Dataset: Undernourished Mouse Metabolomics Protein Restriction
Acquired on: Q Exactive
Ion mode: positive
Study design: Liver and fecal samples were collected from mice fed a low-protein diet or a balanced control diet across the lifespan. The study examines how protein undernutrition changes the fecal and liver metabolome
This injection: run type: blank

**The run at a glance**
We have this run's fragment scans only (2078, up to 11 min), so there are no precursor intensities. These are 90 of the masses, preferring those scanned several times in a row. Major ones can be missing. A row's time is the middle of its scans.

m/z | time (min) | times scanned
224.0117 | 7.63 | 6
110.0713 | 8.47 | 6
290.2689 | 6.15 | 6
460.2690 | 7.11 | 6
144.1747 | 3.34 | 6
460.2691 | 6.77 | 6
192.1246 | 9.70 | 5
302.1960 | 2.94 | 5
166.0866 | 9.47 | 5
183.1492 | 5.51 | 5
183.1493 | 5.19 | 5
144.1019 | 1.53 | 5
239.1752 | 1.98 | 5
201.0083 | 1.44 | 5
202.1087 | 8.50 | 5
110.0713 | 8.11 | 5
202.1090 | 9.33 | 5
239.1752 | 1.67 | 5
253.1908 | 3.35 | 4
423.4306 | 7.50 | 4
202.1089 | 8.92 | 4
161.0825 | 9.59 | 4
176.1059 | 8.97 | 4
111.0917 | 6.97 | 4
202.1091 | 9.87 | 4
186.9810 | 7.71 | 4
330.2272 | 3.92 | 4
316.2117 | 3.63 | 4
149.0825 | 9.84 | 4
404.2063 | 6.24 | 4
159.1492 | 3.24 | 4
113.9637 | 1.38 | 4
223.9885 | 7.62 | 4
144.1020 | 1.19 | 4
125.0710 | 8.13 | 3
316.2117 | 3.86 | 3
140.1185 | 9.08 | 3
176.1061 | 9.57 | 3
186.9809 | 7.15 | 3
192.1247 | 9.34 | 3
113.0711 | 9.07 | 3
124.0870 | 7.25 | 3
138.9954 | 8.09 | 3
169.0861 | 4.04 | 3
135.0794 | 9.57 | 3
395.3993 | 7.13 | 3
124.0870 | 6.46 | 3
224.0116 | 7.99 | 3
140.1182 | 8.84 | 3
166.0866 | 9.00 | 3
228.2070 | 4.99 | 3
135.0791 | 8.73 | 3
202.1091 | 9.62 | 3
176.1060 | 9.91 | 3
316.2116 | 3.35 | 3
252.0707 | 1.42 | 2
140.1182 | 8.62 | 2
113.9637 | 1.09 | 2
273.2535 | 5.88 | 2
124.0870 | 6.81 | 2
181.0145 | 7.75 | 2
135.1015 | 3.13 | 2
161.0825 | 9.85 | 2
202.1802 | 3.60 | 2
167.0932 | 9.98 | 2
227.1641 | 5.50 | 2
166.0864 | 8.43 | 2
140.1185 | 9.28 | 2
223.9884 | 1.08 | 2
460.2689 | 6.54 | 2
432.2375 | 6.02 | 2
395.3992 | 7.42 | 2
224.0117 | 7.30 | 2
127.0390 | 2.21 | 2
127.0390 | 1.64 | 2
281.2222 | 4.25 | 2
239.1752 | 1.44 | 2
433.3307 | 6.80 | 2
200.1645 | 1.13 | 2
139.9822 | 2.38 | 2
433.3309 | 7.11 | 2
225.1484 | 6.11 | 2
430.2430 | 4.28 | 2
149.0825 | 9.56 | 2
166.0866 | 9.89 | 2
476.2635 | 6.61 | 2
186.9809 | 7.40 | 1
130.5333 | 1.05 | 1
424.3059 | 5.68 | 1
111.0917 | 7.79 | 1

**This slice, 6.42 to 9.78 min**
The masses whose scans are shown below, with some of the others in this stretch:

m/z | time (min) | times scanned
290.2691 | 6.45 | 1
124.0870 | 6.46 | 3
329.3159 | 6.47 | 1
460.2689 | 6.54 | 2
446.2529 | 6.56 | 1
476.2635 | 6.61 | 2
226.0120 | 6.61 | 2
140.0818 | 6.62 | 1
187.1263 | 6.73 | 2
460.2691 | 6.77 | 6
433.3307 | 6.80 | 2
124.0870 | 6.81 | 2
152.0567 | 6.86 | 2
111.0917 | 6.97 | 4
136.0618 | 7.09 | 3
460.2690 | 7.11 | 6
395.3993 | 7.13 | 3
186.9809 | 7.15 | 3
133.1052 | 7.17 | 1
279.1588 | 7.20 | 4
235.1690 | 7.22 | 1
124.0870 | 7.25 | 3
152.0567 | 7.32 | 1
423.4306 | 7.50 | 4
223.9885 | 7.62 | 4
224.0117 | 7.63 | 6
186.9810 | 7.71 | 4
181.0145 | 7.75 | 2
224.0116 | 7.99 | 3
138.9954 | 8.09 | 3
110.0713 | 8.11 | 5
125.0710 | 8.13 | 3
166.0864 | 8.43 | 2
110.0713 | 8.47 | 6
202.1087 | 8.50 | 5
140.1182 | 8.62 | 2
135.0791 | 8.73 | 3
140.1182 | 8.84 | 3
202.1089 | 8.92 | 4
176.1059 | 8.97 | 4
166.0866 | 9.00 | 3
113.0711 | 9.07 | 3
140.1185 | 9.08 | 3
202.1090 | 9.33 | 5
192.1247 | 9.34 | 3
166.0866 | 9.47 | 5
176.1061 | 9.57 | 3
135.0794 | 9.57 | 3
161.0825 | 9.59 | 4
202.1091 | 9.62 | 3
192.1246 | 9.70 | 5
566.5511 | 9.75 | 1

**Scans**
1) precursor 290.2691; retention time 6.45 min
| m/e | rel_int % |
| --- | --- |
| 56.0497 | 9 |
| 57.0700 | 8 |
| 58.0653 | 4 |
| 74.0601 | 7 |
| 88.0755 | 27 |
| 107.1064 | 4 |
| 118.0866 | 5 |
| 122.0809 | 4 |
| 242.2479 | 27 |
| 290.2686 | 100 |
[M+H]+ of C16H35NO3; a weak lead is N,N-bis(2-hydroxyethyl)dodecan-1-amine oxide, CCCCCCCCCCCC[N+]([O-])(CCO)CCO or something close to it. Estimated probability 0.52. Likely class: Organonitrogen compounds.
Annotated peaks:
- 56.0497 C3H6N+
- 57.0700 C4H9+
- 58.0653 C3H8N+
- 74.0601 C3H8NO+
- 88.0755 C4H10NO+
- 118.0866 C5H12NO2+
- 122.0809 C4H12NO3+
- 242.2479 C15H32NO+ (loss of CH4O2)
- 290.2686 C16H36NO3+ (precursor)

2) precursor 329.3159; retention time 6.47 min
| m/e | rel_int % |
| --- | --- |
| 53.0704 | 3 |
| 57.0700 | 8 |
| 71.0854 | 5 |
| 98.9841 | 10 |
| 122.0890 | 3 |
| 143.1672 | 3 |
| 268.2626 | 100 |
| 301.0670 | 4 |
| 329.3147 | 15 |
[M+H]+ of C19H40N2O2; probably N,N-dimethyl-3-(tetradecanoylamino)propan-1-amine oxide, CCCCCCCCCCCCCC(=O)NCCC[N+](C)(C)[O-] or a near isomer. Estimated probability 0.78.
Annotated peaks:
- 57.0700 C4H9+
- 71.0854 C5H11+
- 268.2626 C17H34NO+ (loss of C2H7NO)
- 329.3147 C19H41N2O2+ (precursor)

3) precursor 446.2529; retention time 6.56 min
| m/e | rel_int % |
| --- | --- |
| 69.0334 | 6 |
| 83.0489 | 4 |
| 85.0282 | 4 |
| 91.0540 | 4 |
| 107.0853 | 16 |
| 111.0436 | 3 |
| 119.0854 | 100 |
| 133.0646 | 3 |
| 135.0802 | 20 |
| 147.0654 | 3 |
Likely formula C25H32O6 ([M+NH4]+, ion C25H36NO6+). Estimated probability 0.90.
Annotated peaks:
- 69.0334 C4H5O+
- 85.0282 C4H5O2+
- 91.0540 C7H7+
- 107.0853 C8H11+
- 119.0854 C9H11+
- 135.0802 C9H11O+
Candidates for C25H32O6 [M+NH4]+, with the chance of each:
- Cc1ccc(C2OC(C(O)CO)C3OC(c4ccc(C)c(C)c4)OC(C)C3O2)cc1C: 0.13
- Cc1ccc(C2OC3COC(c4ccc(C(C)C)cc4)OC3C(C(O)CO)O2)cc1C: 0.09
- Cc1ccc(C2OCC3OC(c4ccc(C(C)C)cc4)OC(C(O)CO)C3O2)cc1C: 0.05
- none of these: 0.73

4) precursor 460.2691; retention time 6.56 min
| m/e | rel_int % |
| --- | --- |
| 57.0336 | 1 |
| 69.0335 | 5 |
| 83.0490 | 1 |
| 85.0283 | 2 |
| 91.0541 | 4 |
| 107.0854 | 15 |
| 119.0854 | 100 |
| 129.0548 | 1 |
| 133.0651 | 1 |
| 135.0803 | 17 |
Best ion formula, uncertain: C26H38NO6+. This scan alone may not settle the call. Estimated probability 0.70.
Annotated peaks:
- 69.0335 C4H5O+
- 91.0541 C7H7+
- 107.0854 C8H11+
- 119.0854 C9H11+
- 135.0803 C9H11O+

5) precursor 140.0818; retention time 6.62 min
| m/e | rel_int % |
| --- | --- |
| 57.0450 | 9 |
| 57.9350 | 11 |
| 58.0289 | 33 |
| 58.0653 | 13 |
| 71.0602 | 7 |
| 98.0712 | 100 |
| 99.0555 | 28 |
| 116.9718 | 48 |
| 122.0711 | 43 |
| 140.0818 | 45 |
Likely formula C6H9N3O ([M+H]+, ion C6H10N3O+). Estimated probability 0.83.
Annotated peaks:
- 57.0450 C2H5N2+ (loss of C4H5NO)
- 58.0289 C2H4NO+ (loss of C4H6N2)
- 58.0653 C3H8N+ (loss of C3H2N2O)
- 71.0602 C3H7N2+ (loss of C3H3NO)
- 98.0712 C4H8N3+ (loss of C2H2O)
- 99.0555 C4H7N2O+ (loss of C2H3N)
- 122.0711 C6H8N3+ (loss of H2O)
- 140.0818 C6H10N3O+ (precursor)

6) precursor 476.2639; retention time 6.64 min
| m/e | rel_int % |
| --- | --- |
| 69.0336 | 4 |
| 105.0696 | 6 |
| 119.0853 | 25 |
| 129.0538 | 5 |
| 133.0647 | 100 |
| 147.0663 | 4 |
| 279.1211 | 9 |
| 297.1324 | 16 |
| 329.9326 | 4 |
Best ion formula, uncertain: C26H38NO7+. Estimated probability 0.52.
Annotated peaks:
- 69.0336 C4H5O+
- 105.0696 C8H9+
- 119.0853 C9H11+
- 129.0538 C6H9O3+
- 133.0647 C9H9O+
- 279.1211 C15H19O5+
- 297.1324 C15H21O6+

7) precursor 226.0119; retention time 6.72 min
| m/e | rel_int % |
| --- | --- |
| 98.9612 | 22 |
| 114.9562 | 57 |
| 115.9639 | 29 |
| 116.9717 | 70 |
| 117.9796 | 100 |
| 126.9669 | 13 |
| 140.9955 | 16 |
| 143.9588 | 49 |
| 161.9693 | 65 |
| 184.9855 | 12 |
Likely inorganic or metal-containing ion. Estimated probability 0.80.

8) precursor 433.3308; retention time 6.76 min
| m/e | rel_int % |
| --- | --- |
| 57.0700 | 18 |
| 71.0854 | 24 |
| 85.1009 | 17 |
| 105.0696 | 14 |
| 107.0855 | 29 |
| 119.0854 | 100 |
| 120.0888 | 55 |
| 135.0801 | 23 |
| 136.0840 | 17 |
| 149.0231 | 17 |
Best ion formula, uncertain: C27H45O4+. Estimated probability 0.52.
Annotated peaks:
- 57.0700 C4H9+
- 71.0854 C5H11+
- 85.1009 C6H13+
- 105.0696 C8H9+
- 107.0855 C8H11+
- 119.0854 C9H11+
- 135.0801 C9H11O+
- 149.0231 C8H5O3+

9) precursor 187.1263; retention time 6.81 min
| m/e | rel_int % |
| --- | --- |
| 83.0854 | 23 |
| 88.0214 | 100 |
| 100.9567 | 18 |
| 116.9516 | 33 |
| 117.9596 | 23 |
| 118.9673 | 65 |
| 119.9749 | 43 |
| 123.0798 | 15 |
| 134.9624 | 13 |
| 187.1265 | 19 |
Tentatively 3-cyclohexyl-1,1-dimethylthiourea, CN(C)C(=S)NC1CCCCC1 (C9H18N2S, [M+H]+). Some main peaks are unassigned, so the spectrum may be mixed.

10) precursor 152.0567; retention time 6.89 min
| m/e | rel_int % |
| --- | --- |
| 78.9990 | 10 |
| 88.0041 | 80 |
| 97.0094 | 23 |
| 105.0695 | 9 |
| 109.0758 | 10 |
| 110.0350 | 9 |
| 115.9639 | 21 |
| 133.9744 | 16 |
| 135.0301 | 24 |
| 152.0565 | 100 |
Composition C5H6N5O+; not identified further.

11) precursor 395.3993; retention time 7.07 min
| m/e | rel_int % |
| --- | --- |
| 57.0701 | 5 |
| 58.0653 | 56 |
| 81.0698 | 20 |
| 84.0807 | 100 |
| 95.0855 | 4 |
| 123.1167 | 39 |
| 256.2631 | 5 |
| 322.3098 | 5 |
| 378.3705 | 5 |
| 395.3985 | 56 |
[M+H]+ of C25H50N2O; probably N-(2,2,6,6-tetramethylpiperidin-4-yl)hexadecanamide, CCCCCCCCCCCCCCCC(=O)NC1CC(C)(C)NC(C)(C)C1 or a near isomer. Estimated probability 0.71. Likely class: Fatty Acyls.
Annotated peaks:
- 57.0701 C4H9+
- 58.0653 C3H8N+
- 81.0698 C6H9+
- 84.0807 C5H10N+
- 95.0855 C7H11+
- 123.1167 C9H15+
- 256.2631 C16H34NO+
- 322.3098 C21H40NO+ (loss of C4H11N)
- 395.3985 C25H51N2O+ (precursor)

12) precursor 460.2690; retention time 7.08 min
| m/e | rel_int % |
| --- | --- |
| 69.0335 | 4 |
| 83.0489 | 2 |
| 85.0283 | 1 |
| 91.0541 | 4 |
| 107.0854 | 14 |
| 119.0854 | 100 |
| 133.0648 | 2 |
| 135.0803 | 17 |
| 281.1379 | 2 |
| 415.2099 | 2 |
Best ion formula, uncertain: C26H38NO6+. This scan alone may not settle the call. Estimated probability 0.70.
Annotated peaks:
- 69.0335 C4H5O+
- 91.0541 C7H7+
- 107.0854 C8H11+
- 119.0854 C9H11+
- 135.0803 C9H11O+

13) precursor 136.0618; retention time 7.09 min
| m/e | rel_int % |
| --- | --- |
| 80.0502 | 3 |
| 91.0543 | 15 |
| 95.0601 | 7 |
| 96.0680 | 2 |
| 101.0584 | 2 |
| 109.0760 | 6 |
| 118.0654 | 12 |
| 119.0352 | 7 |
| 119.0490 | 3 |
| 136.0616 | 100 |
Composition C5H6N5+; not identified further.

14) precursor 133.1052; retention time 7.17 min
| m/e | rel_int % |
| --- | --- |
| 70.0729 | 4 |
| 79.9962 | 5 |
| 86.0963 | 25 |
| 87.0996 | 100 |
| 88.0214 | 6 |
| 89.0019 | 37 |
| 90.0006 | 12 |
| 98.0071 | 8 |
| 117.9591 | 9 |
Composition C6H14NO2+; not identified further. The selected precursor is its M+1 isotope peak.

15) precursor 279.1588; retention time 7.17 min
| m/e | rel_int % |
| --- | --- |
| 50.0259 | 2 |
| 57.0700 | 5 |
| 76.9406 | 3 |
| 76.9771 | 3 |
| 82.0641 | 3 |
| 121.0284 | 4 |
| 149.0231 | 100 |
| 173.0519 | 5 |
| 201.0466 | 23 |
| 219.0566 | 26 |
[M+H]+ of C16H22O4; probably Dibutyl phthalate, CCCCOC(=O)c1ccccc1C(=O)OCCCC or a near isomer. This scan alone may not settle the call. Estimated probability 0.72.
Annotated peaks:
- 57.0700 C4H9+
- 121.0284 C7H5O2+
- 149.0231 C8H5O3+

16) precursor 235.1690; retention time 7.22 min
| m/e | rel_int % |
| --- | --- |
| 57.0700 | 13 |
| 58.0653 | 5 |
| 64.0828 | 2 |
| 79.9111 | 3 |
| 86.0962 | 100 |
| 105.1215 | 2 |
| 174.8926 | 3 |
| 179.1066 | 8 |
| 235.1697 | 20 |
Small ions: 86.0962 C5H12N+, 57.0700 C4H9+. Often a marker: 86.0962 (leucine or isoleucine immonium); isomers are possible.

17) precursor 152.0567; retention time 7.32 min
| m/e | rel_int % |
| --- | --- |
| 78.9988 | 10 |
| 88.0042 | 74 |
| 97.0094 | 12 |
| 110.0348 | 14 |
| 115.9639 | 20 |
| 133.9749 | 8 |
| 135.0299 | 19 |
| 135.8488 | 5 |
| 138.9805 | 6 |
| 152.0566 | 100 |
Composition C5H6N5O+; not identified further.

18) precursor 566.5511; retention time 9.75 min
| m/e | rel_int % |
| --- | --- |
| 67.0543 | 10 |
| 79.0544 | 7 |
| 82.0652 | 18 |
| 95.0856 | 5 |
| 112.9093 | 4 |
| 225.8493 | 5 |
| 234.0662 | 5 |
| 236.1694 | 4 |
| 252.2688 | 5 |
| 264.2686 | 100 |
Likely the lipid Cer 36:1;O2 (C36H71NO3, [M+H]+). Estimated probability 0.77.
Annotated peaks:
- 67.0543 C5H7+
- 79.0544 C6H7+
- 82.0652 C5H8N+
- 95.0856 C7H11+
- 252.2688 C17H34N+
- 264.2686 C18H34N+

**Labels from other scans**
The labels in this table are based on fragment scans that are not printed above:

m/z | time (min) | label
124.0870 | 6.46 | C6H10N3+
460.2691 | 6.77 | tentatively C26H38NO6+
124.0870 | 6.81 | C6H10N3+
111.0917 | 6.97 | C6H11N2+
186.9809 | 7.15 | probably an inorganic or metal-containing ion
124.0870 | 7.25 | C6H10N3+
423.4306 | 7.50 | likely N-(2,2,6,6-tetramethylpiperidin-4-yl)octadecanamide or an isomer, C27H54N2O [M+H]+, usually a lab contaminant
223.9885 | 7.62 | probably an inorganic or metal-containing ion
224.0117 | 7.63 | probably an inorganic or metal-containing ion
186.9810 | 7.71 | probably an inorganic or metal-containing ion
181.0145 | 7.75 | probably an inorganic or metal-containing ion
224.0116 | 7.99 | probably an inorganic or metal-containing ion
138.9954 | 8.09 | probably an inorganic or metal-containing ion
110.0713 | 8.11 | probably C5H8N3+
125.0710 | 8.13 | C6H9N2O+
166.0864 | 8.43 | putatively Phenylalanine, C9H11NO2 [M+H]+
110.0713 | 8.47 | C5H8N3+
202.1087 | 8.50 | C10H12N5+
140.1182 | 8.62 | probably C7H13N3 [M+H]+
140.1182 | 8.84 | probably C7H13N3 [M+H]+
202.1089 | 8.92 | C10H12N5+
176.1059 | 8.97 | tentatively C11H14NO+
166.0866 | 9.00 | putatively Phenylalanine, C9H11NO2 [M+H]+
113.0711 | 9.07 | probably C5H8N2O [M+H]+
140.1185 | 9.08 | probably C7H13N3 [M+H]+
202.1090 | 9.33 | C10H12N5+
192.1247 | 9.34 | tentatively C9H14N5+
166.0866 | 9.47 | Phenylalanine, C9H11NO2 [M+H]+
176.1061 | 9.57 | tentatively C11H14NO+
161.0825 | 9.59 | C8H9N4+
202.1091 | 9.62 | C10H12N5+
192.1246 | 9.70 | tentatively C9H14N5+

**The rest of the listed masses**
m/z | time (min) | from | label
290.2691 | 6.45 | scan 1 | tentatively N,N-bis(2-hydroxyethyl)dodecan-1-amine oxide or an isomer, C16H35NO3 [M+H]+, usually a lab contaminant
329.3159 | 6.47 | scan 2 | likely N,N-dimethyl-3-(tetradecanoylamino)propan-1-amine oxide or an isomer, C19H40N2O2 [M+H]+, usually a lab contaminant
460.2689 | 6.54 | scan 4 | tentatively C26H38NO6+
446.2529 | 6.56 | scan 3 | probably C25H32O6 [M+NH4]+
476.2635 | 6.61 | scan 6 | tentatively C26H38NO7+
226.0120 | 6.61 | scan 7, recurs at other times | probably an inorganic or metal-containing ion (perhaps background, or a peak's tail)
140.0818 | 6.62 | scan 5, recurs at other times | probably C6H9N3O [M+H]+ (perhaps background, or a peak's tail)
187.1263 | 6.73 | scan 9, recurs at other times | tentatively 3-cyclohexyl-1,1-dimethylthiourea, C9H18N2S [M+H]+ (the spectrum may be mixed) (perhaps background, or a peak's tail)
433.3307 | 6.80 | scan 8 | tentatively C27H45O4+
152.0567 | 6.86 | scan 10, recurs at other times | probably C5H6N5O+ (perhaps background, or a peak's tail)
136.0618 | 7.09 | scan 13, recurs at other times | probably C5H6N5+ (perhaps background, or a peak's tail)
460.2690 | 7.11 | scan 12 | tentatively C26H38NO6+
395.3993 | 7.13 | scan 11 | likely N-(2,2,6,6-tetramethylpiperidin-4-yl)hexadecanamide or an isomer, C25H50N2O [M+H]+, usually a lab contaminant
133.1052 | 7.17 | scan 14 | perhaps an isotope peak of C6H14NO2+
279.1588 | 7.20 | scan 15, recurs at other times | likely Dibutyl phthalate or an isomer, C16H22O4 [M+H]+, usually a lab contaminant (perhaps background, or a peak's tail)
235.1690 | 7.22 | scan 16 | unassigned
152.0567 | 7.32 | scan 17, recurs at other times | probably C5H6N5O+ (perhaps background, or a peak's tail)
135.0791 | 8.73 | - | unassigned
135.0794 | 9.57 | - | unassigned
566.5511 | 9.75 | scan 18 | likely Cer 36:1;O2, C36H71NO3 [M+H]+